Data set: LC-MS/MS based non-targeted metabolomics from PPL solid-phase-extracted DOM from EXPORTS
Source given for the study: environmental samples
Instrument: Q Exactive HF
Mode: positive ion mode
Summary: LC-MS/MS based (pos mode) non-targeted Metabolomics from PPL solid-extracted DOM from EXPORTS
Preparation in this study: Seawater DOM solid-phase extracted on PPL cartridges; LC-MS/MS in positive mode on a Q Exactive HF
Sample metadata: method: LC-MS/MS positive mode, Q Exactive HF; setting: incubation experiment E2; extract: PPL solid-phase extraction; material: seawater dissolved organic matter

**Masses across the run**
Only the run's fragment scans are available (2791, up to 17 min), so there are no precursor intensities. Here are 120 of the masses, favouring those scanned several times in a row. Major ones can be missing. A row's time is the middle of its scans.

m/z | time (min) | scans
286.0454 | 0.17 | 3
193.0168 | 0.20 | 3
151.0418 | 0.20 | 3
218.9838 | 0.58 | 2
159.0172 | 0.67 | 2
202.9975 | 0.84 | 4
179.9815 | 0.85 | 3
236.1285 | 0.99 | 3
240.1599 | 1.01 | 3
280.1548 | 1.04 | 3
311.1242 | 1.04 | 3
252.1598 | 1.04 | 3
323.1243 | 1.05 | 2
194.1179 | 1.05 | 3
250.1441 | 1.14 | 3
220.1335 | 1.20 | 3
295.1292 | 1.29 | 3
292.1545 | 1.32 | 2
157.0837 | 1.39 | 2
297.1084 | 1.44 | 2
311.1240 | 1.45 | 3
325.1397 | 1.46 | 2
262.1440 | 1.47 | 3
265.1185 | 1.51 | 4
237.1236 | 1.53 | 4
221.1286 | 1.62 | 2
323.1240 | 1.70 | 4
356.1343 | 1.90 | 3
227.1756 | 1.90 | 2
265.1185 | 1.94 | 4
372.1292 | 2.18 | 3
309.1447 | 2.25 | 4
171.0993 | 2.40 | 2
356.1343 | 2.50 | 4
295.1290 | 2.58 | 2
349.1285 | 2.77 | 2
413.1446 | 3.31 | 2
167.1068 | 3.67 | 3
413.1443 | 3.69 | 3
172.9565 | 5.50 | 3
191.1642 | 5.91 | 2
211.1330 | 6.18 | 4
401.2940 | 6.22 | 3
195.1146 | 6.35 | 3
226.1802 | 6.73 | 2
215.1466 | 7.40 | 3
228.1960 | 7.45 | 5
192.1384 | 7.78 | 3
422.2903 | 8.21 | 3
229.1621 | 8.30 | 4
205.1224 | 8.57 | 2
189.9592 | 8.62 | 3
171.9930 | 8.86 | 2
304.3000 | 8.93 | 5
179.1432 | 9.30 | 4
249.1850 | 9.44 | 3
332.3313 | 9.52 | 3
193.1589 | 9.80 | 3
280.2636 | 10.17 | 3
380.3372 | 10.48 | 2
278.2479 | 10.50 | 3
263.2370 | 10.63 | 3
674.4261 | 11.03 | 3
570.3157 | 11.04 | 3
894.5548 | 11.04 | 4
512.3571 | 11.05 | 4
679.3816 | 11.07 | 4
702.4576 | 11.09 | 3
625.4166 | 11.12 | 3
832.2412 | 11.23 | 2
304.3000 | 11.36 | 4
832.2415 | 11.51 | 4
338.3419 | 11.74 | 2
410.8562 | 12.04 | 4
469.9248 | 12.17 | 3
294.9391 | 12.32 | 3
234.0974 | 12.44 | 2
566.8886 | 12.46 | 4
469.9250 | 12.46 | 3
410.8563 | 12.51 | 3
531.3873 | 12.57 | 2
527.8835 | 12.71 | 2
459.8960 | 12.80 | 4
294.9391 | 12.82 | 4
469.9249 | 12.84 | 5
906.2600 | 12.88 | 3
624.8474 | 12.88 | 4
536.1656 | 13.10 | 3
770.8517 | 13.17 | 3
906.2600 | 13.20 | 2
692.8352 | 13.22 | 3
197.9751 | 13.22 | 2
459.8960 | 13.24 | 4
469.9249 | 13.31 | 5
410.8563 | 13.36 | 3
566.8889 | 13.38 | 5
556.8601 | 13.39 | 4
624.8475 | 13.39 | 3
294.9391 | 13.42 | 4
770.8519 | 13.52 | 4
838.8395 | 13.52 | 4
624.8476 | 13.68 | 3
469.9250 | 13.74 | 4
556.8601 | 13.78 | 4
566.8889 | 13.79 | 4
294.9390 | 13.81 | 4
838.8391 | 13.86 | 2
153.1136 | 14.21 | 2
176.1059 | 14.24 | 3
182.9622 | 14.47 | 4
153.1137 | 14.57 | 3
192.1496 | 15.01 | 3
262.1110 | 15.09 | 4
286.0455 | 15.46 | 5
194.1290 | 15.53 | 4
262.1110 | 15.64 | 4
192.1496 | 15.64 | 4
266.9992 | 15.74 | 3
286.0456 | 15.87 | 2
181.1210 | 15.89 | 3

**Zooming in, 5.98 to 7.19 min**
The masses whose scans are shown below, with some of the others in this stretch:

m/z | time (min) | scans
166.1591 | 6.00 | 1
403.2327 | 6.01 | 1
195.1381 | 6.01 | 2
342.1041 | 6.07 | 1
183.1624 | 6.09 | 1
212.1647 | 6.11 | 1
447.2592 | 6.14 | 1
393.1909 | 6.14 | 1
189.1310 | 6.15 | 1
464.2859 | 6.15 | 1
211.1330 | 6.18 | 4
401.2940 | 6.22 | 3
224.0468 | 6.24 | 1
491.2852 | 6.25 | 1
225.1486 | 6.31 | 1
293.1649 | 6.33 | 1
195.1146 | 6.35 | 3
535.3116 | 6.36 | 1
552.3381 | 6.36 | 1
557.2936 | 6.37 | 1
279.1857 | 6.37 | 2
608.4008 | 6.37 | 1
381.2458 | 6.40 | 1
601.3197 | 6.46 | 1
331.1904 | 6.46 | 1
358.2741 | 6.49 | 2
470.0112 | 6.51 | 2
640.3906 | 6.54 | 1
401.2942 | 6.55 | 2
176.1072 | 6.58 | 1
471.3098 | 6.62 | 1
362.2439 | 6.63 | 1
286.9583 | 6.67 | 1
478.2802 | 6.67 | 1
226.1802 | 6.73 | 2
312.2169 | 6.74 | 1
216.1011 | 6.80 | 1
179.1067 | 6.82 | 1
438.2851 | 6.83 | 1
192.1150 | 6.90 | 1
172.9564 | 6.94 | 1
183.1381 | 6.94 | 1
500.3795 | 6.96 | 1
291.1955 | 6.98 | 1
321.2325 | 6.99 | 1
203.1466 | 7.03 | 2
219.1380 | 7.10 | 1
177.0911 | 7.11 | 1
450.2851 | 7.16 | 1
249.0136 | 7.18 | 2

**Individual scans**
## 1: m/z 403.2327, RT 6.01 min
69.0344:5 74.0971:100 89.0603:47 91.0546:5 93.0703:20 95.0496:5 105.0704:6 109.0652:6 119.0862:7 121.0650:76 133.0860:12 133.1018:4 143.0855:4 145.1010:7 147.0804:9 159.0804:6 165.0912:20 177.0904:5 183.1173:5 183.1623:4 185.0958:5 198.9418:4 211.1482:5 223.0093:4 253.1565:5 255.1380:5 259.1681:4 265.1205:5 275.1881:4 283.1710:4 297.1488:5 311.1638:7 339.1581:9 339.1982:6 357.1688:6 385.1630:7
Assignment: Ion formula probably C20H35O8+.
Fragment ions:
- 283.1710 C19H23O2+
- 255.1380 C17H19O2+
- 211.1482 C16H19+
- 185.0958 C13H13O+
- 183.1173 C14H15+
- 165.0912 C10H13O2+
- 159.0804 C11H11O+
- 147.0804 C10H11O+
- 145.1010 C11H13+
- 143.0855 C11H11+
- 133.1018 C10H13+
- 133.0860 C6H13O3+
- 121.0650 C8H9O+
- 119.0862 C9H11+
- 109.0652 C7H9O+
- 105.0704 C8H9+
- 95.0496 C6H7O+
- 93.0703 C7H9+
- 91.0546 C7H7+
- 89.0603 C4H9O2+
- 69.0344 C4H5O+

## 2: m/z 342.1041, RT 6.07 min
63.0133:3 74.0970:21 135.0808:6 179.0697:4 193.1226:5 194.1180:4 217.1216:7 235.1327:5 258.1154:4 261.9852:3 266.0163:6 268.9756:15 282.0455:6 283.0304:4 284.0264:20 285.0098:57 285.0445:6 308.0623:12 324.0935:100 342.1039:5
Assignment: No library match. Formula: undetermined. Losses from the precursor: H2O to 324.0935. Low-mass fragments fit 135.0808 C9H11O+, 74.0970 C4H12N+.

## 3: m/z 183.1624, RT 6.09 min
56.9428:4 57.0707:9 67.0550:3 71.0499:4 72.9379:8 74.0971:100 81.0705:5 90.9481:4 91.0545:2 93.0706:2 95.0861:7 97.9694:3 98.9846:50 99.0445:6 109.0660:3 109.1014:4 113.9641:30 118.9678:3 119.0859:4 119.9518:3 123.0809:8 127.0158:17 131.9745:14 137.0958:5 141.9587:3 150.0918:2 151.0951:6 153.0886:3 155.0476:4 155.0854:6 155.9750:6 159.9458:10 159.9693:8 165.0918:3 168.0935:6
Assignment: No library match. Formula: undetermined. Low-mass fragments fit 74.0971 C4H12N+.

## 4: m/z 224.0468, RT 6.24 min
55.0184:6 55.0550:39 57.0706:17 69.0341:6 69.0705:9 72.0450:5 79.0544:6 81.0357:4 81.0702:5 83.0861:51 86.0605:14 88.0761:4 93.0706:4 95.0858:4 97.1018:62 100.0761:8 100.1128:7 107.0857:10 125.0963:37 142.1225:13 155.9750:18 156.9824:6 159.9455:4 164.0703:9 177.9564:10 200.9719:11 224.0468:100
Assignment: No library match. Formula: undetermined. Low-mass fragments fit 107.0857 C8H11+, 93.0706 C7H9+, 86.0605 C4H8NO+, 81.0702 C6H9+, 79.0544 C6H7+, 72.0450 C3H6NO+, 69.0705 C5H9+, 69.0341 C4H5O+, 55.0184 C3H3O+.

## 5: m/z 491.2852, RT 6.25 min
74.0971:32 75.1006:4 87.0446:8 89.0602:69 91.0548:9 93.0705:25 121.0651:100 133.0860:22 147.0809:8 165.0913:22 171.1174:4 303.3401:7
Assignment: Likely OCCOCCOCCOCCOCCOCCOCCOCCOCCOc1ccccc1 (C24H42O10, [M+H]+).
Structure candidates for C24H42O10 [M+H]+, most likely first:
- 74% OCCOCCOCCOCCOCCOCCOCCOCCOCCOc1ccccc1
- 26% other
Fragment ions:
- 171.1174 C13H15+
- 165.0913 C10H13O2+ (piece *CCOCCOc1ccccc1)
- 147.0809 C10H11O+
- 133.0860 C6H13O3+ (piece *CCOCCOCCO)
- 121.0651 C8H9O+ (piece *CCOc1ccccc1)
- 93.0705 C7H9+
- 91.0548 C7H7+
- 89.0602 C4H9O2+ (piece *CCOCCO)
- 87.0446 C4H7O2+

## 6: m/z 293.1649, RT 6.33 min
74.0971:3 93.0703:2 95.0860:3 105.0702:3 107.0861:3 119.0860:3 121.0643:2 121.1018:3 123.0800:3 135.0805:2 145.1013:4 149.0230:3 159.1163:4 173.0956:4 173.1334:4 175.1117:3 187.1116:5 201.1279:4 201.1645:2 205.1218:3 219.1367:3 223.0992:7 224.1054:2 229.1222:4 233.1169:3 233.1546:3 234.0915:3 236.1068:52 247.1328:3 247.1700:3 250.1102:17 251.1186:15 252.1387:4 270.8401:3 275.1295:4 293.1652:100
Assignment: Ion formula probably C19H21N2O+.
Fragment ions:
- 293.1652 C19H21N2O+ (precursor)
- 252.1387 C17H18NO+ loss of C2H3N
- 251.1186 C16H15N2O+ loss of C3H6
- 250.1102 C16H14N2O+•
- 236.1068 C16H14NO+ loss of C3H7N
- 234.0915 C16H12NO+ loss of C3H9N
- 223.0992 C15H13NO+•
- 201.1279 C14H17O+ loss of C5H4N2
- 187.1116 C13H15O+ loss of C6H6N2
- 175.1117 C12H15O+ loss of C7H6N2
- 173.1334 C13H17+ loss of C6H4N2O
- 159.1163 C12H15+ loss of C7H6N2O
- 145.1013 C11H13+ loss of C8H8N2O
- 135.0805 C9H11O+ loss of C10H10N2
- 123.0800 C8H11O+ loss of C11H10N2
- 121.1018 C9H13+ loss of C10H8N2O
- 121.0643 C8H9O+ loss of C11H12N2
- 119.0860 C9H11+ loss of C10H10N2O
- 107.0861 C8H11+ loss of C11H10N2O
- 105.0702 C8H9+ loss of C11H12N2O
- 95.0860 C7H11+ loss of C12H10N2O
- 93.0703 C7H9+
- 74.0971 C4H12N+

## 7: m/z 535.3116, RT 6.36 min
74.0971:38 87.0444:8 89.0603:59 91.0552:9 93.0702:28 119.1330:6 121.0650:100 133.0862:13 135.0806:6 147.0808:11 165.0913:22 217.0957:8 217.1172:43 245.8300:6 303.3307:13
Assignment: Tentatively OCCOCCOCCOCCOCCOCCOCCOCCOCCOCCOc1ccccc1 (C26H46O11, [M+H]+). Likely class: Phenol ethers.
Structure candidates for C26H46O11 [M+H]+, most likely first:
- 68% OCCOCCOCCOCCOCCOCCOCCOCCOCCOCCOc1ccccc1
- 32% other
Fragment ions:
- 165.0913 C10H13O2+
- 147.0808 C10H11O+
- 135.0806 C9H11O+
- 133.0862 C6H13O3+
- 121.0650 C8H9O+
- 93.0702 C7H9+
- 91.0552 C7H7+
- 89.0603 C4H9O2+
- 87.0444 C4H7O2+

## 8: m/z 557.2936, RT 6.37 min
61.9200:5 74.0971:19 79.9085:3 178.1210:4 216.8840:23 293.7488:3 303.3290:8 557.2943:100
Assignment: Comes out with scan 7, and the two masses fit one molecule, C26H46O11, as [M+H]+ there and [M+Na]+ here. So this ion is probably C26H46NaO11+.

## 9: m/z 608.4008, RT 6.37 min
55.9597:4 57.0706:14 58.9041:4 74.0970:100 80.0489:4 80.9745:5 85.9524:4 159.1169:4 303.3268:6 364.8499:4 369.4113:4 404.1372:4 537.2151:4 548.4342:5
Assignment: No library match. Ranked ion formulas (unconfirmed): C30H58NO11+, score 0.11. Low-mass fragments fit 74.0970 C4H12N+.

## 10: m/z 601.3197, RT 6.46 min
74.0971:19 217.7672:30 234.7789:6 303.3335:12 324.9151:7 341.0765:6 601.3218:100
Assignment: Composition C28H50NaO12+; not identified further. Another ion of the same compound would help confirm this.

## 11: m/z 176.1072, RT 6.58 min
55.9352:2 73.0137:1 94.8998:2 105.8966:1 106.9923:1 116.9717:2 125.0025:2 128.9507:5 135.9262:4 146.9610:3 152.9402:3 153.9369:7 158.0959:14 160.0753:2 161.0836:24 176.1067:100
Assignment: Ion formula probably C11H14NO+. Another ion of the same compound would help confirm this.

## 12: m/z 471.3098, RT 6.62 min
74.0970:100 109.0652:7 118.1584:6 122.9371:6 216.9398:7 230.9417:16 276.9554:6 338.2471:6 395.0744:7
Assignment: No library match. Formula: undetermined. Low-mass fragments fit 109.0652 C7H9O+, 74.0970 C4H12N+.

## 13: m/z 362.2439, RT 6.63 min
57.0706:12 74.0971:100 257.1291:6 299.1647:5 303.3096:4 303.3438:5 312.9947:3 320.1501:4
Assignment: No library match. Ranked ion formulas (unconfirmed): C20H32N3O3+, score 0.30. Low-mass fragments fit 74.0971 C4H12N+.

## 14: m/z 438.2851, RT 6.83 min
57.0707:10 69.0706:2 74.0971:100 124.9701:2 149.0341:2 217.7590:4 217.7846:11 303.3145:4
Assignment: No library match. Ranked ion formulas (unconfirmed): C24H40NO6+, score 0.40. Low-mass fragments fit 74.0971 C4H12N+.

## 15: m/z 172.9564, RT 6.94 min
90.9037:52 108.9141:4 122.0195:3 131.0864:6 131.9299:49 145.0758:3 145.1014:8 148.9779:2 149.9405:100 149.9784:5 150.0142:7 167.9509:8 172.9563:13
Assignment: Reads as inorganic or metal-containing ion.

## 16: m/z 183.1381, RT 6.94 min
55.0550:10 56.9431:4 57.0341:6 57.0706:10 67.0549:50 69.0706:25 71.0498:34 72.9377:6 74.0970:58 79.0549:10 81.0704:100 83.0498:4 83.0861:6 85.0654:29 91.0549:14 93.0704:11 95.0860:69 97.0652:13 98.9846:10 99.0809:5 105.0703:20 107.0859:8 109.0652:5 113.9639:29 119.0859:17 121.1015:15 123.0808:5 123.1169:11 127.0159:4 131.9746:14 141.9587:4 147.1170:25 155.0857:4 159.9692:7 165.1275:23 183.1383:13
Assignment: C11H19O2+; most likely C11H18O2 as [M+H]+. No structure assigned.
Fragment ions:
- 183.1383 C11H19O2+ (precursor)
- 165.1275 C11H17O+ loss of H2O
- 147.1170 C11H15+ loss of 2 H2O
- 123.1169 C9H15+ loss of C2H4O2
- 123.0808 C8H11O+ loss of C3H8O
- 121.1015 C9H13+ loss of C2H6O2
- 119.0859 C9H11+
- 109.0652 C7H9O+ loss of C4H10O
- 107.0859 C8H11+ loss of C3H8O2
- 105.0703 C8H9+
- 99.0809 C6H11O+ loss of C5H8O
- 97.0652 C6H9O+ loss of C5H10O
- 95.0860 C7H11+ loss of C4H8O2
- 93.0704 C7H9+ loss of C4H10O2
- 91.0549 C7H7+
- 85.0654 C5H9O+ loss of C6H10O
- 83.0861 C6H11+ loss of C5H8O2
- 83.0498 C5H7O+ loss of C6H12O
- 81.0704 C6H9+ loss of C5H10O2
- 79.0549 C6H7+ loss of C5H12O2
- 71.0498 C4H7O+ loss of C7H12O
- 69.0706 C5H9+ loss of C6H10O2
- 67.0549 C5H7+ loss of C6H12O2
- 57.0706 C4H9+ loss of C7H10O2
- 57.0341 C3H5O+ loss of C8H14O
- 55.0550 C4H7+ loss of C7H12O2

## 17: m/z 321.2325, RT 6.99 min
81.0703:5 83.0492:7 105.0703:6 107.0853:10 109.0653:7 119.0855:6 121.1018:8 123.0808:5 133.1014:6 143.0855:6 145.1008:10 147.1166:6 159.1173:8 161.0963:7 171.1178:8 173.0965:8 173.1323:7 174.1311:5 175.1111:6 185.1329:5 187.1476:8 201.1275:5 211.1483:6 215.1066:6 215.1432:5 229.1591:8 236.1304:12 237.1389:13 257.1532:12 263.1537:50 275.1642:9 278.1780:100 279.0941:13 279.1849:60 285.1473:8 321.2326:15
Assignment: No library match. Formula: undetermined. Low-mass fragments fit 171.1178 C13H15+, 159.1173 C12H15+, 143.0855 C11H11+, 133.1014 C10H13+, 121.1018 C9H13+, 119.0855 C9H11+, 109.0653 C7H9O+, 105.0703 C8H9+, 83.0492 C5H7O+, 81.0703 C6H9+.

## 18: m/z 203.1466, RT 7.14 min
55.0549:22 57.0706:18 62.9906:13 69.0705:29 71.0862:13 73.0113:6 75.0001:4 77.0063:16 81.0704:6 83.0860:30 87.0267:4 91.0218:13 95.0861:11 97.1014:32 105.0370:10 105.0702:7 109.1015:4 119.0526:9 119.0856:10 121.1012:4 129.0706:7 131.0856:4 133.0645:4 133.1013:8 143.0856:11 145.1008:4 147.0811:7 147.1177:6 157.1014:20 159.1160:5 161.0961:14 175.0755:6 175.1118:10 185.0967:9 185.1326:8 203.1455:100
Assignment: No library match. Formula: undetermined. Low-mass fragments fit 97.1014 C7H13+, 83.0860 C6H11+, 69.0705 C5H9+.

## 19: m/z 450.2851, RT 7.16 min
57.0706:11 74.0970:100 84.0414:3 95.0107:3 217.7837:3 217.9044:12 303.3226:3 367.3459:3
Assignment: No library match. Ranked ion formulas (unconfirmed): C25H40NO6+, score 0.28. Low-mass fragments fit 74.0970 C4H12N+.

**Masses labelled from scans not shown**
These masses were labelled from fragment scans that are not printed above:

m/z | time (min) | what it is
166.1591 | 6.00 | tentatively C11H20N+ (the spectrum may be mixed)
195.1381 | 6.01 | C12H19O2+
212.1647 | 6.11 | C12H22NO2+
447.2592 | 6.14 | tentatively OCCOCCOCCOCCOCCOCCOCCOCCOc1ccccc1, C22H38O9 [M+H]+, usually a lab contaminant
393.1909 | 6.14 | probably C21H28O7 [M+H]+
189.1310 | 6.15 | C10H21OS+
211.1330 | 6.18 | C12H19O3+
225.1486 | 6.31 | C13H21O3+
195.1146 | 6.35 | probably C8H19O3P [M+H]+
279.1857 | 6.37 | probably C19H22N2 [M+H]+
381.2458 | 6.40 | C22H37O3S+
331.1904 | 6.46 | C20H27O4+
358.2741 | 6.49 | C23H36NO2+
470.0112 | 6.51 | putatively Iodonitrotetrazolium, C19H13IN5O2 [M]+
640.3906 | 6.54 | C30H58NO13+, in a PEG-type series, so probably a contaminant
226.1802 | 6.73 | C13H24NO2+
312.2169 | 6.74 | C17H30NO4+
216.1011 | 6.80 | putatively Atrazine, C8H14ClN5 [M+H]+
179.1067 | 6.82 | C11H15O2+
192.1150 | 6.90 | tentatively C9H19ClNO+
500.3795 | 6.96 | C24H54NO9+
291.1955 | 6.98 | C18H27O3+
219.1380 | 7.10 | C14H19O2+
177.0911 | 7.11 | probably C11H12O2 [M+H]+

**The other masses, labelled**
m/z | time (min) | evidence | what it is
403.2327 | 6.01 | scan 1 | tentatively C20H35O8+, in a PEG-type series, so probably a contaminant
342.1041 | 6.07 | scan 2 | no label
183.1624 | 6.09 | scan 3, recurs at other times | no label (perhaps background, or a peak's tail)
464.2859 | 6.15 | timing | probably [M+NH4]+ of the molecule that gives 447.2592 (tentatively OCCOCCOCCOCCOCCOCCOCCOCCOc1ccccc1), usually a lab contaminant
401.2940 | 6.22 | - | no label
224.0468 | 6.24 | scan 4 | no label
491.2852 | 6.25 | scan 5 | likely OCCOCCOCCOCCOCCOCCOCCOCCOCCOc1ccccc1, C24H42O10 [M+H]+, usually a lab contaminant
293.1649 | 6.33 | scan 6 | tentatively C19H21N2O+
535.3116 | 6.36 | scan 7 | tentatively OCCOCCOCCOCCOCCOCCOCCOCCOCCOCCOc1ccccc1, C26H46O11 [M+H]+, usually a lab contaminant
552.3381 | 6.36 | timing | probably [M+NH4]+ of the molecule that gives 535.3116 (tentatively OCCOCCOCCOCCOCCOCCOCCOCCOCCOCCOc1ccccc1), usually a lab contaminant
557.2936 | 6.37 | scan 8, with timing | probably [M+Na]+ of the molecule that gives 535.3116 (tentatively OCCOCCOCCOCCOCCOCCOCCOCCOCCOCCOc1ccccc1), usually a lab contaminant
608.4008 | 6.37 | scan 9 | no label
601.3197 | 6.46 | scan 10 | probably C28H50NaO12+
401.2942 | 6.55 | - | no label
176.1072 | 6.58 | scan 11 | tentatively C11H14NO+
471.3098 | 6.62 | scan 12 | no label
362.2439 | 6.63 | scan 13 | no label
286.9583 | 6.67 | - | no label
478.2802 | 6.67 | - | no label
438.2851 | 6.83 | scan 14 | no label
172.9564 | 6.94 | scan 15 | probably an inorganic or metal-containing ion
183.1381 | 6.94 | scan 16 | probably C11H18O2 [M+H]+
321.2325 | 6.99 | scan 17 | no label
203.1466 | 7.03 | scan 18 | no label
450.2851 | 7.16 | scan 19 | no label
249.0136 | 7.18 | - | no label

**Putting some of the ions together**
- At 6.14 min, 2 masses probably come from one molecule, tentatively OCCOCCOCCOCCOCCOCCOCCOCCOc1ccccc1 (C22H38O9), usually a lab contaminant: 447.2592 [M+H]+ and 464.2859 [M+NH4]+.
- At 6.36 min, 3 masses probably come from one molecule, tentatively OCCOCCOCCOCCOCCOCCOCCOCCOCCOCCOc1ccccc1 (C26H46O11), usually a lab contaminant: 535.3116 [M+H]+, 557.2936 [M+Na]+ and 552.3381 [M+NH4]+.